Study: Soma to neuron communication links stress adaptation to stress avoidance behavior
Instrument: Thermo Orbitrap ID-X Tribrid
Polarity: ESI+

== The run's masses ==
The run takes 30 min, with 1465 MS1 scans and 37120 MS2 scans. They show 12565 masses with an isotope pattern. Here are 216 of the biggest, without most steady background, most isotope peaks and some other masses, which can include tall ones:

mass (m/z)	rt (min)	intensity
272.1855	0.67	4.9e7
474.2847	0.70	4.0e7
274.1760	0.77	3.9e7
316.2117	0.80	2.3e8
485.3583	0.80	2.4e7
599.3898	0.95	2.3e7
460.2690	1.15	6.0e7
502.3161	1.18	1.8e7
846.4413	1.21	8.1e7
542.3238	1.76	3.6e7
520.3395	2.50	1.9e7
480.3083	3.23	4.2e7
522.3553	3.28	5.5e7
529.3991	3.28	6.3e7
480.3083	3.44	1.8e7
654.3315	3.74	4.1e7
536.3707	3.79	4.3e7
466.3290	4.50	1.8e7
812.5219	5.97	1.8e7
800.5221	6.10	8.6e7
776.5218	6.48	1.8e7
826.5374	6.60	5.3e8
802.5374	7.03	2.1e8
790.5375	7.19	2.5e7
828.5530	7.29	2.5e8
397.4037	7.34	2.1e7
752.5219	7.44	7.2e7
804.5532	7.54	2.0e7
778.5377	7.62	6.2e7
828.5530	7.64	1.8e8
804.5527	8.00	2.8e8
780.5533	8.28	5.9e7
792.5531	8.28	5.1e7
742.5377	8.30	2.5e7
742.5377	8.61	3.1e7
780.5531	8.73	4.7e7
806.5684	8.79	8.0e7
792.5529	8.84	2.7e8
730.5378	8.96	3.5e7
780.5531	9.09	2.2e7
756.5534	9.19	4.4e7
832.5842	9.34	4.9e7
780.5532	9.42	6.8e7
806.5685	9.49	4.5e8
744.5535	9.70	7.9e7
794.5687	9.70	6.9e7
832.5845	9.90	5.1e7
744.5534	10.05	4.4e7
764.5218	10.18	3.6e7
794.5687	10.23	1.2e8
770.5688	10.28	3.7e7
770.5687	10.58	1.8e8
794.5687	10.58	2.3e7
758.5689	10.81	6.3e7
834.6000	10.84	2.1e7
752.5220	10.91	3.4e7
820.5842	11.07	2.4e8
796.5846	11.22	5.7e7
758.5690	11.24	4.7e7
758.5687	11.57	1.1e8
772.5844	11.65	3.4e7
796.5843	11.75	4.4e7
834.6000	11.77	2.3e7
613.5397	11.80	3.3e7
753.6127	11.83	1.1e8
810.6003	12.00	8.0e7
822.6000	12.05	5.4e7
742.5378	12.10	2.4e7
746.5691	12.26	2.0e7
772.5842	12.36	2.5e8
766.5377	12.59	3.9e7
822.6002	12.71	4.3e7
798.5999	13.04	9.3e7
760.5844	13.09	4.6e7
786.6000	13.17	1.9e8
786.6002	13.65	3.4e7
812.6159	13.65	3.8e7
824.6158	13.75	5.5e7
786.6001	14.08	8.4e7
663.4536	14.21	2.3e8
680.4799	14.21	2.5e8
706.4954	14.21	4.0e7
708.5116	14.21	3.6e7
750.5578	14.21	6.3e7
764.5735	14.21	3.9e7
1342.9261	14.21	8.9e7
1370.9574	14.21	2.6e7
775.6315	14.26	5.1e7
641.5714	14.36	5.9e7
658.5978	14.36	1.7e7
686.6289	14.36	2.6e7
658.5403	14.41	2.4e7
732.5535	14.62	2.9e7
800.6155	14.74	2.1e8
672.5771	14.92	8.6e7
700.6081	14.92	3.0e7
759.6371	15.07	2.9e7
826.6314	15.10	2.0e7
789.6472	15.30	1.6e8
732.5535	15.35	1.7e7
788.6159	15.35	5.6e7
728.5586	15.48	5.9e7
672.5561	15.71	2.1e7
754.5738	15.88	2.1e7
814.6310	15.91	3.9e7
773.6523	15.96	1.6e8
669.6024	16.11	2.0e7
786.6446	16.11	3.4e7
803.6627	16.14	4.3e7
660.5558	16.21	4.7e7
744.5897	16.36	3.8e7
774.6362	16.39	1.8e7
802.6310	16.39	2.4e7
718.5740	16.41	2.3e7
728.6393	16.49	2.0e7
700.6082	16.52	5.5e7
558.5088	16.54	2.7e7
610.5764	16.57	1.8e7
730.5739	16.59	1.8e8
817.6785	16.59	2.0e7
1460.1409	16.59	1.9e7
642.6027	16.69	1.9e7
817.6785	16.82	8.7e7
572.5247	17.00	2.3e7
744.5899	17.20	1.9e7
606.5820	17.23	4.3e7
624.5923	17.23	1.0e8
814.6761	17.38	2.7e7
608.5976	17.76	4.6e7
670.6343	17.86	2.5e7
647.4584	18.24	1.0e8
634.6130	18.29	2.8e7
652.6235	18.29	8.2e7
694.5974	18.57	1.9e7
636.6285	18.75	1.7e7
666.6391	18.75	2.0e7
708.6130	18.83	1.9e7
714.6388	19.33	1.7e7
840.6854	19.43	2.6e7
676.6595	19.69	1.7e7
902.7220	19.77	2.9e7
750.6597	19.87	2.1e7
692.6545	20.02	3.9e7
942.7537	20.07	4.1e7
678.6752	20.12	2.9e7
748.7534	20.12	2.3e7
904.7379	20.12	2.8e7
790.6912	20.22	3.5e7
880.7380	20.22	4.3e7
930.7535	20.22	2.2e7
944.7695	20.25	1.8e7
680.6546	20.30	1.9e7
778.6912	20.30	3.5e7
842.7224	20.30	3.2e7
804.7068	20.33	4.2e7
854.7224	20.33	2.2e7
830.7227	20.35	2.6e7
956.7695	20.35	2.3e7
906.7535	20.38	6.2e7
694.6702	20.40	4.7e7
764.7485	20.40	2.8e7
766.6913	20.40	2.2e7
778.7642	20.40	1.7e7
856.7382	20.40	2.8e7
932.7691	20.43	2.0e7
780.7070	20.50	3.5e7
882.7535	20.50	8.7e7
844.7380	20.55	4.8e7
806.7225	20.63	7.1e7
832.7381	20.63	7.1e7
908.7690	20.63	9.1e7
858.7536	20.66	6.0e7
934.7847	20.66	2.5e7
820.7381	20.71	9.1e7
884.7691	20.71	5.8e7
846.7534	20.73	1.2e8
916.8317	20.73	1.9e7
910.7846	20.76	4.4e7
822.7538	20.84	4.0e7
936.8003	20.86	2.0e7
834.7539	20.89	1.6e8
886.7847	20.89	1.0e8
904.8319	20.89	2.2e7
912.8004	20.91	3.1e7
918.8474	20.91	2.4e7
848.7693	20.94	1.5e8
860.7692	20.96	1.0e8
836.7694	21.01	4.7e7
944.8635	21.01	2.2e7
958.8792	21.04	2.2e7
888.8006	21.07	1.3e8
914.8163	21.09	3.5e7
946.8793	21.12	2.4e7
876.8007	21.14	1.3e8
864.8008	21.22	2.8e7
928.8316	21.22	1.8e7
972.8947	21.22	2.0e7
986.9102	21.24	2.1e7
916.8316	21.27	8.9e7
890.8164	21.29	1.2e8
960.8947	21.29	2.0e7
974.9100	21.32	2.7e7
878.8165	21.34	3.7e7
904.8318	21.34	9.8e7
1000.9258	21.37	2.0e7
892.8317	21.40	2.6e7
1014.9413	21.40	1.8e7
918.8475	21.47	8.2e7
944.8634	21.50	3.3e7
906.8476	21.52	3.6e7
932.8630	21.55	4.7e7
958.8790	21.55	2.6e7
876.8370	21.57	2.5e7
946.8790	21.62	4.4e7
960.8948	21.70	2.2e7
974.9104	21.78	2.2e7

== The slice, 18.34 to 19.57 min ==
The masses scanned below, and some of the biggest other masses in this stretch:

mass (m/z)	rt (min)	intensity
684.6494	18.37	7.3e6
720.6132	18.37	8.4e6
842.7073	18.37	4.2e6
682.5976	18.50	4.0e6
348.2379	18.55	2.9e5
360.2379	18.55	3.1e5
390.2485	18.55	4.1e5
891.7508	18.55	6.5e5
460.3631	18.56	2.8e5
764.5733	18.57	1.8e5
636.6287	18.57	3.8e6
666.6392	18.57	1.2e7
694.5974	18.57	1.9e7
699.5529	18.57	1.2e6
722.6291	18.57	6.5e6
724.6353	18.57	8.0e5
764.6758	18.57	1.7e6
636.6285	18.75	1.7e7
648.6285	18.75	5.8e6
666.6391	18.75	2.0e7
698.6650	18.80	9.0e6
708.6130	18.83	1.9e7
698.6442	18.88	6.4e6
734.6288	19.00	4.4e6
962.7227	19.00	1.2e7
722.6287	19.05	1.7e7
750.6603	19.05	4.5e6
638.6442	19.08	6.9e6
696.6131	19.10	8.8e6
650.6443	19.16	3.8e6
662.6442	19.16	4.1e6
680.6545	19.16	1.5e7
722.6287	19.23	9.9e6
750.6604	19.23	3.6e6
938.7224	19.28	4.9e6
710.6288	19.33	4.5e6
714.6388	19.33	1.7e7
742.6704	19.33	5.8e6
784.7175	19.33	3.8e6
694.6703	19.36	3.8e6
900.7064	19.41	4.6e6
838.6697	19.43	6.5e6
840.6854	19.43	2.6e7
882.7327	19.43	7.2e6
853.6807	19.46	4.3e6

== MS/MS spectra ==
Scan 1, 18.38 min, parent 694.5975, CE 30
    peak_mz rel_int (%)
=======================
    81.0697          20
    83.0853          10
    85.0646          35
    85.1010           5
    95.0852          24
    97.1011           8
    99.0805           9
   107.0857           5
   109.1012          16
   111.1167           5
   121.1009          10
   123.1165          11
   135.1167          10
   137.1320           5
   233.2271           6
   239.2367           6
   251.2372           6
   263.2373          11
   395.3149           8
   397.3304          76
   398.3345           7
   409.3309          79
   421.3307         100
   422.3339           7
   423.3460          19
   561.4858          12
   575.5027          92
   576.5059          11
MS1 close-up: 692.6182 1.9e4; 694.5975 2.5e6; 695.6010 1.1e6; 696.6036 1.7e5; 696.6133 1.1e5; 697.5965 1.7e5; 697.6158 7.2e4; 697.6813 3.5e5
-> triacylglycerol; TG 39:2; C42H76O6; [M+NH4]+. Only the total of carbons and double bonds is known.
Fragment ions:
81.0697 = C6H9+
83.0853 = C6H11+
85.0646 = C5H9O+
85.1010 = C6H13+
95.0852 = C7H11+
97.1011 = C7H13+
99.0805 = C6H11O+
107.0857 = C8H11+
109.1012 = C8H13+
111.1167 = C8H15+
121.1009 = C9H13+
123.1165 = C9H15+
135.1167 = C10H15+
137.1320 = C10H17+
239.2367 = C16H31O+
251.2372 = C17H31O+
263.2373 = C18H31O+
395.3149 = C24H43O4+
397.3304 = C24H45O4+
409.3309 = C25H45O4+
421.3307 = C26H45O4+
423.3460 = C26H47O4+
561.4858 = C36H65O4+
575.5027 = C37H67O4+

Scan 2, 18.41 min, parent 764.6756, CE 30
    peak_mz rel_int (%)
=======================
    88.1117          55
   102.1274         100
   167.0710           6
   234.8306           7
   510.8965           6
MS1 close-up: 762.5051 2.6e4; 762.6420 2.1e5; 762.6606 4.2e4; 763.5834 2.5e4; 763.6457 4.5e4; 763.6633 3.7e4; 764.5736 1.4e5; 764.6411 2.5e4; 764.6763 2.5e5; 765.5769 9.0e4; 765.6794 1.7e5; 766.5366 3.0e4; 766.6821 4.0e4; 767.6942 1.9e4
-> Tentative composition C47H90NO6+. (p = 0.56)

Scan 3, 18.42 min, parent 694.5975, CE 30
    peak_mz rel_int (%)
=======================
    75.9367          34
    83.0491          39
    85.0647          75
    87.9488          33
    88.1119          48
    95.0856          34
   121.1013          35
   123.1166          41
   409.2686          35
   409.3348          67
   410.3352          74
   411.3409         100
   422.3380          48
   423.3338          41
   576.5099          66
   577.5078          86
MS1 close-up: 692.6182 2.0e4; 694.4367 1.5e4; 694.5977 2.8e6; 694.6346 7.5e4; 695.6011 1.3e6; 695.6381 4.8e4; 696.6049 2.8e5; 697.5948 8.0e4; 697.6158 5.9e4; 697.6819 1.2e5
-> Composition C42H80NO6+; not identified further. A better scan would help confirm this.

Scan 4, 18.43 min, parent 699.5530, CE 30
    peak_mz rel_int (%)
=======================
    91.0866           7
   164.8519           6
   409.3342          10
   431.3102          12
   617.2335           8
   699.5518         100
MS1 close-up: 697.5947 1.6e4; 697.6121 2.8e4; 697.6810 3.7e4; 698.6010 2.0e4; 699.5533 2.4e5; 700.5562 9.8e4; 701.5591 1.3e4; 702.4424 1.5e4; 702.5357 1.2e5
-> Elutes with scan 1, and the two masses fit one molecule, C42H76O6, as [M+NH4]+ there and [M+Na]+ here. That would make the ion C42H76NaO6+.

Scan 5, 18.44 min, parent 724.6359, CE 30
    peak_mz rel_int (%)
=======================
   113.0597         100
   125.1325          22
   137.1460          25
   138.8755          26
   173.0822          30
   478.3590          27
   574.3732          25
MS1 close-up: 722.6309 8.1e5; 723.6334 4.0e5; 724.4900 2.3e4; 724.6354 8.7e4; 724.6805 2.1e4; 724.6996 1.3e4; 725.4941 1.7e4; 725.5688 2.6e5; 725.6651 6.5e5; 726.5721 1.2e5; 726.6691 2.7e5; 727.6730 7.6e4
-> By mass alone: 173.0822 C9H9N4+, 125.1325 C9H17+, 113.0597 C6H9O2+. Formula: undetermined. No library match.

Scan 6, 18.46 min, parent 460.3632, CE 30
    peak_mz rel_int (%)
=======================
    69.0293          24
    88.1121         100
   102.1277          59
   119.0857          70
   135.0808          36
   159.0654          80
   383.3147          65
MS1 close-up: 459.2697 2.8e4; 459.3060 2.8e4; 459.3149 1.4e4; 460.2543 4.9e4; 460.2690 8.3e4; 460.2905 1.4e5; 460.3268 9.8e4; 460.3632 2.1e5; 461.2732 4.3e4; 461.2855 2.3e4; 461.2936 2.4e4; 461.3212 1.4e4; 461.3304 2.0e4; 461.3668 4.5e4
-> Composition C25H50NO6+; not identified further. (p = 0.96).
Fragment ions:
119.0857 = C9H11+
135.0808 = C9H11O+
159.0654 = C7H11O4+
383.3147 = C23H43O4+ (loss of C2H7NO2)

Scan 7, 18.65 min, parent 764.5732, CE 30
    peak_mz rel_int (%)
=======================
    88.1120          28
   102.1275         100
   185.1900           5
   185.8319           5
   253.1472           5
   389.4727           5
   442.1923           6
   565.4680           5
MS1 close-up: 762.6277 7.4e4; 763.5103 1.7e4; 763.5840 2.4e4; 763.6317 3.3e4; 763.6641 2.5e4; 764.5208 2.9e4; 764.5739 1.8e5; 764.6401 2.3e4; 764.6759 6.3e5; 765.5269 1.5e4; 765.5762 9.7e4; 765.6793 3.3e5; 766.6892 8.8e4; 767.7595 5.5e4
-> By mass alone: 102.1275 C6H16N+, 88.1120 C5H14N+. Formula: undetermined. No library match. The spectrum may be mixed.

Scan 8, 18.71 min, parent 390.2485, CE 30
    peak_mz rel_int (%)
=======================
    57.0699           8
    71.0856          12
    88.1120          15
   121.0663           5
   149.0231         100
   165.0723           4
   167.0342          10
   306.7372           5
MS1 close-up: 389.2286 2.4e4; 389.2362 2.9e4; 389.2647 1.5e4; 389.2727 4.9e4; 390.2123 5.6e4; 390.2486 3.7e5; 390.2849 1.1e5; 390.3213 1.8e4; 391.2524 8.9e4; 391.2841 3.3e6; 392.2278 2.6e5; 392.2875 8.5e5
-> Tentative composition C19H36NO7+. This ion alone may not settle the call. (p = 0.74).
Fragment ions:
57.0699 = C4H9+
71.0856 = C5H11+
88.1120 = C5H14N+
149.0231 = C8H5O3+
167.0342 = C8H7O4+

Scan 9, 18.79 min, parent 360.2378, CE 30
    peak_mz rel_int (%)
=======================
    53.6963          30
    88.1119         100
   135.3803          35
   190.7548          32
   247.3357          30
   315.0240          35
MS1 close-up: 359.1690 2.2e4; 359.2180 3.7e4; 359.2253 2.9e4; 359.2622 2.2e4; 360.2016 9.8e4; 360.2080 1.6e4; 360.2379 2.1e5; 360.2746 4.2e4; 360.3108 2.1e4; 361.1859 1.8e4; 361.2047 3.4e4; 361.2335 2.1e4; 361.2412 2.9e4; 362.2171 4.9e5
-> Tentative composition C18H34NO6+. A better scan would help confirm this. Much of the strong signal is not assigned to this ion.

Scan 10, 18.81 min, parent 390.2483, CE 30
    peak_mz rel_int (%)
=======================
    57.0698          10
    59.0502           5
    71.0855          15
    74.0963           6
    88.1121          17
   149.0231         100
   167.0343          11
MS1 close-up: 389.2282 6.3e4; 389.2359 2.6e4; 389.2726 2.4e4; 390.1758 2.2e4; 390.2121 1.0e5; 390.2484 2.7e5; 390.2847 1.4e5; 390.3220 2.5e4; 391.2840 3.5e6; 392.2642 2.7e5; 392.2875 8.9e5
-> Tentative composition C19H36NO7+. This ion alone may not settle the call. (p = 0.64) The spectrum may be mixed.
Fragment ions:
57.0698 = C4H9+
71.0855 = C5H11+
74.0963 = C4H12N+
88.1121 = C5H14N+
149.0231 = C8H5O3+
167.0343 = C8H7O4+

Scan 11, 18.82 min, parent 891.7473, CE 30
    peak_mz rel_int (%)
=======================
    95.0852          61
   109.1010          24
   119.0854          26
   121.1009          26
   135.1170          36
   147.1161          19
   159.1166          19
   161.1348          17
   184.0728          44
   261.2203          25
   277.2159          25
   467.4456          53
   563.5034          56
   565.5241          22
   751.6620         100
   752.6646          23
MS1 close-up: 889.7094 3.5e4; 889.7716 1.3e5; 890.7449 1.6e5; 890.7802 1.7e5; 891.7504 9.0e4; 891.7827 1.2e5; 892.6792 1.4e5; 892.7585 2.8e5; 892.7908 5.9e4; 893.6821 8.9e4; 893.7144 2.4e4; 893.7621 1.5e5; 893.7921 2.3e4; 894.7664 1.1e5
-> By mass alone: 159.1166 C12H15+, 147.1161 C11H15+, 135.1170 C10H15+, 121.1009 C9H13+, 119.0854 C9H11+, 109.1010 C8H13+, 95.0852 C7H11+. Formula: undetermined. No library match. The spectrum may be mixed.

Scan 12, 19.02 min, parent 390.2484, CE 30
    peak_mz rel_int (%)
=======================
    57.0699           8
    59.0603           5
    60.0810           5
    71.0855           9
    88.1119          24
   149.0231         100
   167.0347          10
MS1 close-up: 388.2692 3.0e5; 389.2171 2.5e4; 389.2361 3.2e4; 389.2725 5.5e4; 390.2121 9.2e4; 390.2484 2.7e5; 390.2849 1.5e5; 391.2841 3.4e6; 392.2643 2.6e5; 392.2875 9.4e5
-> Tentative composition C19H36NO7+. This ion alone may not settle the call. (p = 0.74).
Fragment ions:
57.0699 = C4H9+
60.0810 = C3H10N+
71.0855 = C5H11+
88.1119 = C5H14N+
149.0231 = C8H5O3+

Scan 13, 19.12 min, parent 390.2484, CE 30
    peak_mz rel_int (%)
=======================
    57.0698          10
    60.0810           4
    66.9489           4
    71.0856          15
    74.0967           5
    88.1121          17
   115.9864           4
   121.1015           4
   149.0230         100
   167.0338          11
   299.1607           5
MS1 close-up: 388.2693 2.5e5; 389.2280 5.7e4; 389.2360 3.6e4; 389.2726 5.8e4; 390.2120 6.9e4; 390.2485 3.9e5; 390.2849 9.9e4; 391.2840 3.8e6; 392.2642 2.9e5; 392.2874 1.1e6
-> Tentative composition C19H36NO7+. This ion alone may not settle the call. (p = 0.74).
Fragment ions:
57.0698 = C4H9+
60.0810 = C3H10N+
71.0856 = C5H11+
74.0967 = C4H12N+
88.1121 = C5H14N+
121.1015 = C9H13+
149.0230 = C8H5O3+
167.0338 = C8H7O4+

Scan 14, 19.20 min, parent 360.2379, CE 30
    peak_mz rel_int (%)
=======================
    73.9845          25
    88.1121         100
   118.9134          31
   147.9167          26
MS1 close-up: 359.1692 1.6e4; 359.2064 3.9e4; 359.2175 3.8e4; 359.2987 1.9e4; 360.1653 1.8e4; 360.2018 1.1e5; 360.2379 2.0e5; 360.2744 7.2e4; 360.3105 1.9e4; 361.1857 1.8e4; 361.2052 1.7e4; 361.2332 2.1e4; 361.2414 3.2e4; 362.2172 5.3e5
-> Tentative composition C18H34NO6+. (p = 0.61) The spectrum may be mixed.
Fragment ions:
88.1121 = C5H14N+

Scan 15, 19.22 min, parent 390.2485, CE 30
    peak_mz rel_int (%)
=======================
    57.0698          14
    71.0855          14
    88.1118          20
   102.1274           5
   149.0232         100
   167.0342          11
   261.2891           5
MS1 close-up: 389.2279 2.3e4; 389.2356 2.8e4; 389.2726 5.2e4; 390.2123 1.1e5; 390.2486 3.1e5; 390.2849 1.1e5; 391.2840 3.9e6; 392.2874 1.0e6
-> Tentative composition C19H36NO7+. This ion alone may not settle the call. (p = 0.78).
Fragment ions:
57.0698 = C4H9+
71.0855 = C5H11+
88.1118 = C5H14N+
102.1274 = C6H16N+
149.0232 = C8H5O3+
167.0342 = C8H7O4+

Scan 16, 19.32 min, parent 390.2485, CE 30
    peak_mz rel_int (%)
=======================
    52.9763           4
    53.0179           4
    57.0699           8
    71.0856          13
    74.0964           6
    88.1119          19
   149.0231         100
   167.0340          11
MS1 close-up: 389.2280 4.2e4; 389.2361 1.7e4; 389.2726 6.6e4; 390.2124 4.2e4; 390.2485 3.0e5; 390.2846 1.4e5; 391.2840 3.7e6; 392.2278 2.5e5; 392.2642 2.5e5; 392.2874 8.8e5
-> By mass alone: 88.1119 C5H14N+, 74.0964 C4H12N+, 71.0856 C5H11+, 57.0699 C4H9+. Formula: undetermined. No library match.

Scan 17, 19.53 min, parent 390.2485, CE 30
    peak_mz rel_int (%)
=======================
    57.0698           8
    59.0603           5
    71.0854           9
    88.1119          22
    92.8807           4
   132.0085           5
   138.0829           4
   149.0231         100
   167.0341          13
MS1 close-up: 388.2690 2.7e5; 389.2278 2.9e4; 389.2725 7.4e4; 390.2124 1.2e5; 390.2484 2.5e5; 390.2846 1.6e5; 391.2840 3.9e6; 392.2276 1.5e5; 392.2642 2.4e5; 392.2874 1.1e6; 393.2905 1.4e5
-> By mass alone: 88.1119 C5H14N+, 71.0854 C5H11+, 57.0698 C4H9+. Formula: undetermined. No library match. The spectrum may be mixed.

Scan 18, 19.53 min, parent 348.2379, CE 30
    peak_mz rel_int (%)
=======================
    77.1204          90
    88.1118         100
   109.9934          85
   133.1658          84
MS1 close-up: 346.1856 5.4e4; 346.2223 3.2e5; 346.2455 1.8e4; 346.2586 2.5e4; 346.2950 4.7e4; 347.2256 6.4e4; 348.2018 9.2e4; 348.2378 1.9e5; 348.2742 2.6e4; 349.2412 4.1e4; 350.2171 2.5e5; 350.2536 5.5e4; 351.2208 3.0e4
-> Tentative composition C17H34NO6+. A better scan would help confirm this. Much of the strong signal is not assigned to this ion.

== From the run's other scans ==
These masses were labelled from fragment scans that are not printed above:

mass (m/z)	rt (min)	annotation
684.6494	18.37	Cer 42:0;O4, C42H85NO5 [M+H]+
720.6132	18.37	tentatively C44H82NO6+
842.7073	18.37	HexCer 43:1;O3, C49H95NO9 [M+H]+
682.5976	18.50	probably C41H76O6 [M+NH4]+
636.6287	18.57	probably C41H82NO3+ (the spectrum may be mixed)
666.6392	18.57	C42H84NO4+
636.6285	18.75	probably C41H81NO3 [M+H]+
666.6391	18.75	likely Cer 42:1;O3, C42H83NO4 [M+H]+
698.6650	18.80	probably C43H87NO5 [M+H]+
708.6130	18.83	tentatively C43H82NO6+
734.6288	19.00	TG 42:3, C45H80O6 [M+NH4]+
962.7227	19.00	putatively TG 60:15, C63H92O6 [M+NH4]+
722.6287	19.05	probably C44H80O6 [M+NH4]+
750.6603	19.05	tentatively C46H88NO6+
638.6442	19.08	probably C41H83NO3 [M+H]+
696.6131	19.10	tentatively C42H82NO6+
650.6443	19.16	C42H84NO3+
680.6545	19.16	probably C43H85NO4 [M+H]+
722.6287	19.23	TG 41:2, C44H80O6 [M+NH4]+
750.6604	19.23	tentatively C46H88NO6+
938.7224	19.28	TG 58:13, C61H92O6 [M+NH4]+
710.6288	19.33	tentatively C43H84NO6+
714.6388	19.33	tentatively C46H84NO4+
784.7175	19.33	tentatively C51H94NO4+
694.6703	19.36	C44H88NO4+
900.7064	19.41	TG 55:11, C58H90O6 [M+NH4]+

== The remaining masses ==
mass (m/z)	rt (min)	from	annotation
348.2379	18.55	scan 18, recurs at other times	tentatively C17H34NO6+ (the spectrum may be mixed) (perhaps background, or a peak's tail)
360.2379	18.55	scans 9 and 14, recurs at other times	tentatively C18H34NO6+ (the spectrum may be mixed) (perhaps background, or a peak's tail)
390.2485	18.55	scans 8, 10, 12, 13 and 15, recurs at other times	tentatively C19H36NO7+ (perhaps background, or a peak's tail)
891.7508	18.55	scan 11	unassigned
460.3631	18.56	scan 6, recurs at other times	C25H50NO6+ (perhaps background, or a peak's tail)
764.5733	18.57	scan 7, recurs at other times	unassigned (perhaps background, or a peak's tail)
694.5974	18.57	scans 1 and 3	TG 39:2, C42H76O6 [M+NH4]+
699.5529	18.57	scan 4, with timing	probably [M+Na]+ of the molecule that gives 694.5974 (TG 39:2)
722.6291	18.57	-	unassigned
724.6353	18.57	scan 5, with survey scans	probably an isotope peak of 722.6291
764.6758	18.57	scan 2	tentatively C47H90NO6+
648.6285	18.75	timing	probably [M+H-H2O]+ of the molecule that gives 666.6391 (likely Cer 42:1;O3)
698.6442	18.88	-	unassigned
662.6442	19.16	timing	probably [M+H-H2O]+ of the molecule that gives 680.6545 (C43H85NO4)
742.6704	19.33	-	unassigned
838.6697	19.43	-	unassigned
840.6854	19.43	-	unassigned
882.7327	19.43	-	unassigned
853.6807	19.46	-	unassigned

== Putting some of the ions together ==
- At 18.57 min, 2 masses probably come from one molecule, TG 39:2 (C42H76O6): 694.5974 [M+NH4]+ and 699.5529 [M+Na]+.
- At 18.75 min, 2 masses probably come from one molecule, likely Cer 42:1;O3 (C42H83NO4): 666.6391 [M+H]+ and 648.6285 [M+H-H2O]+.
- At 19.16 min, 2 masses probably come from one molecule, C43H85NO4: 680.6545 [M+H]+ and 662.6442 [M+H-H2O]+.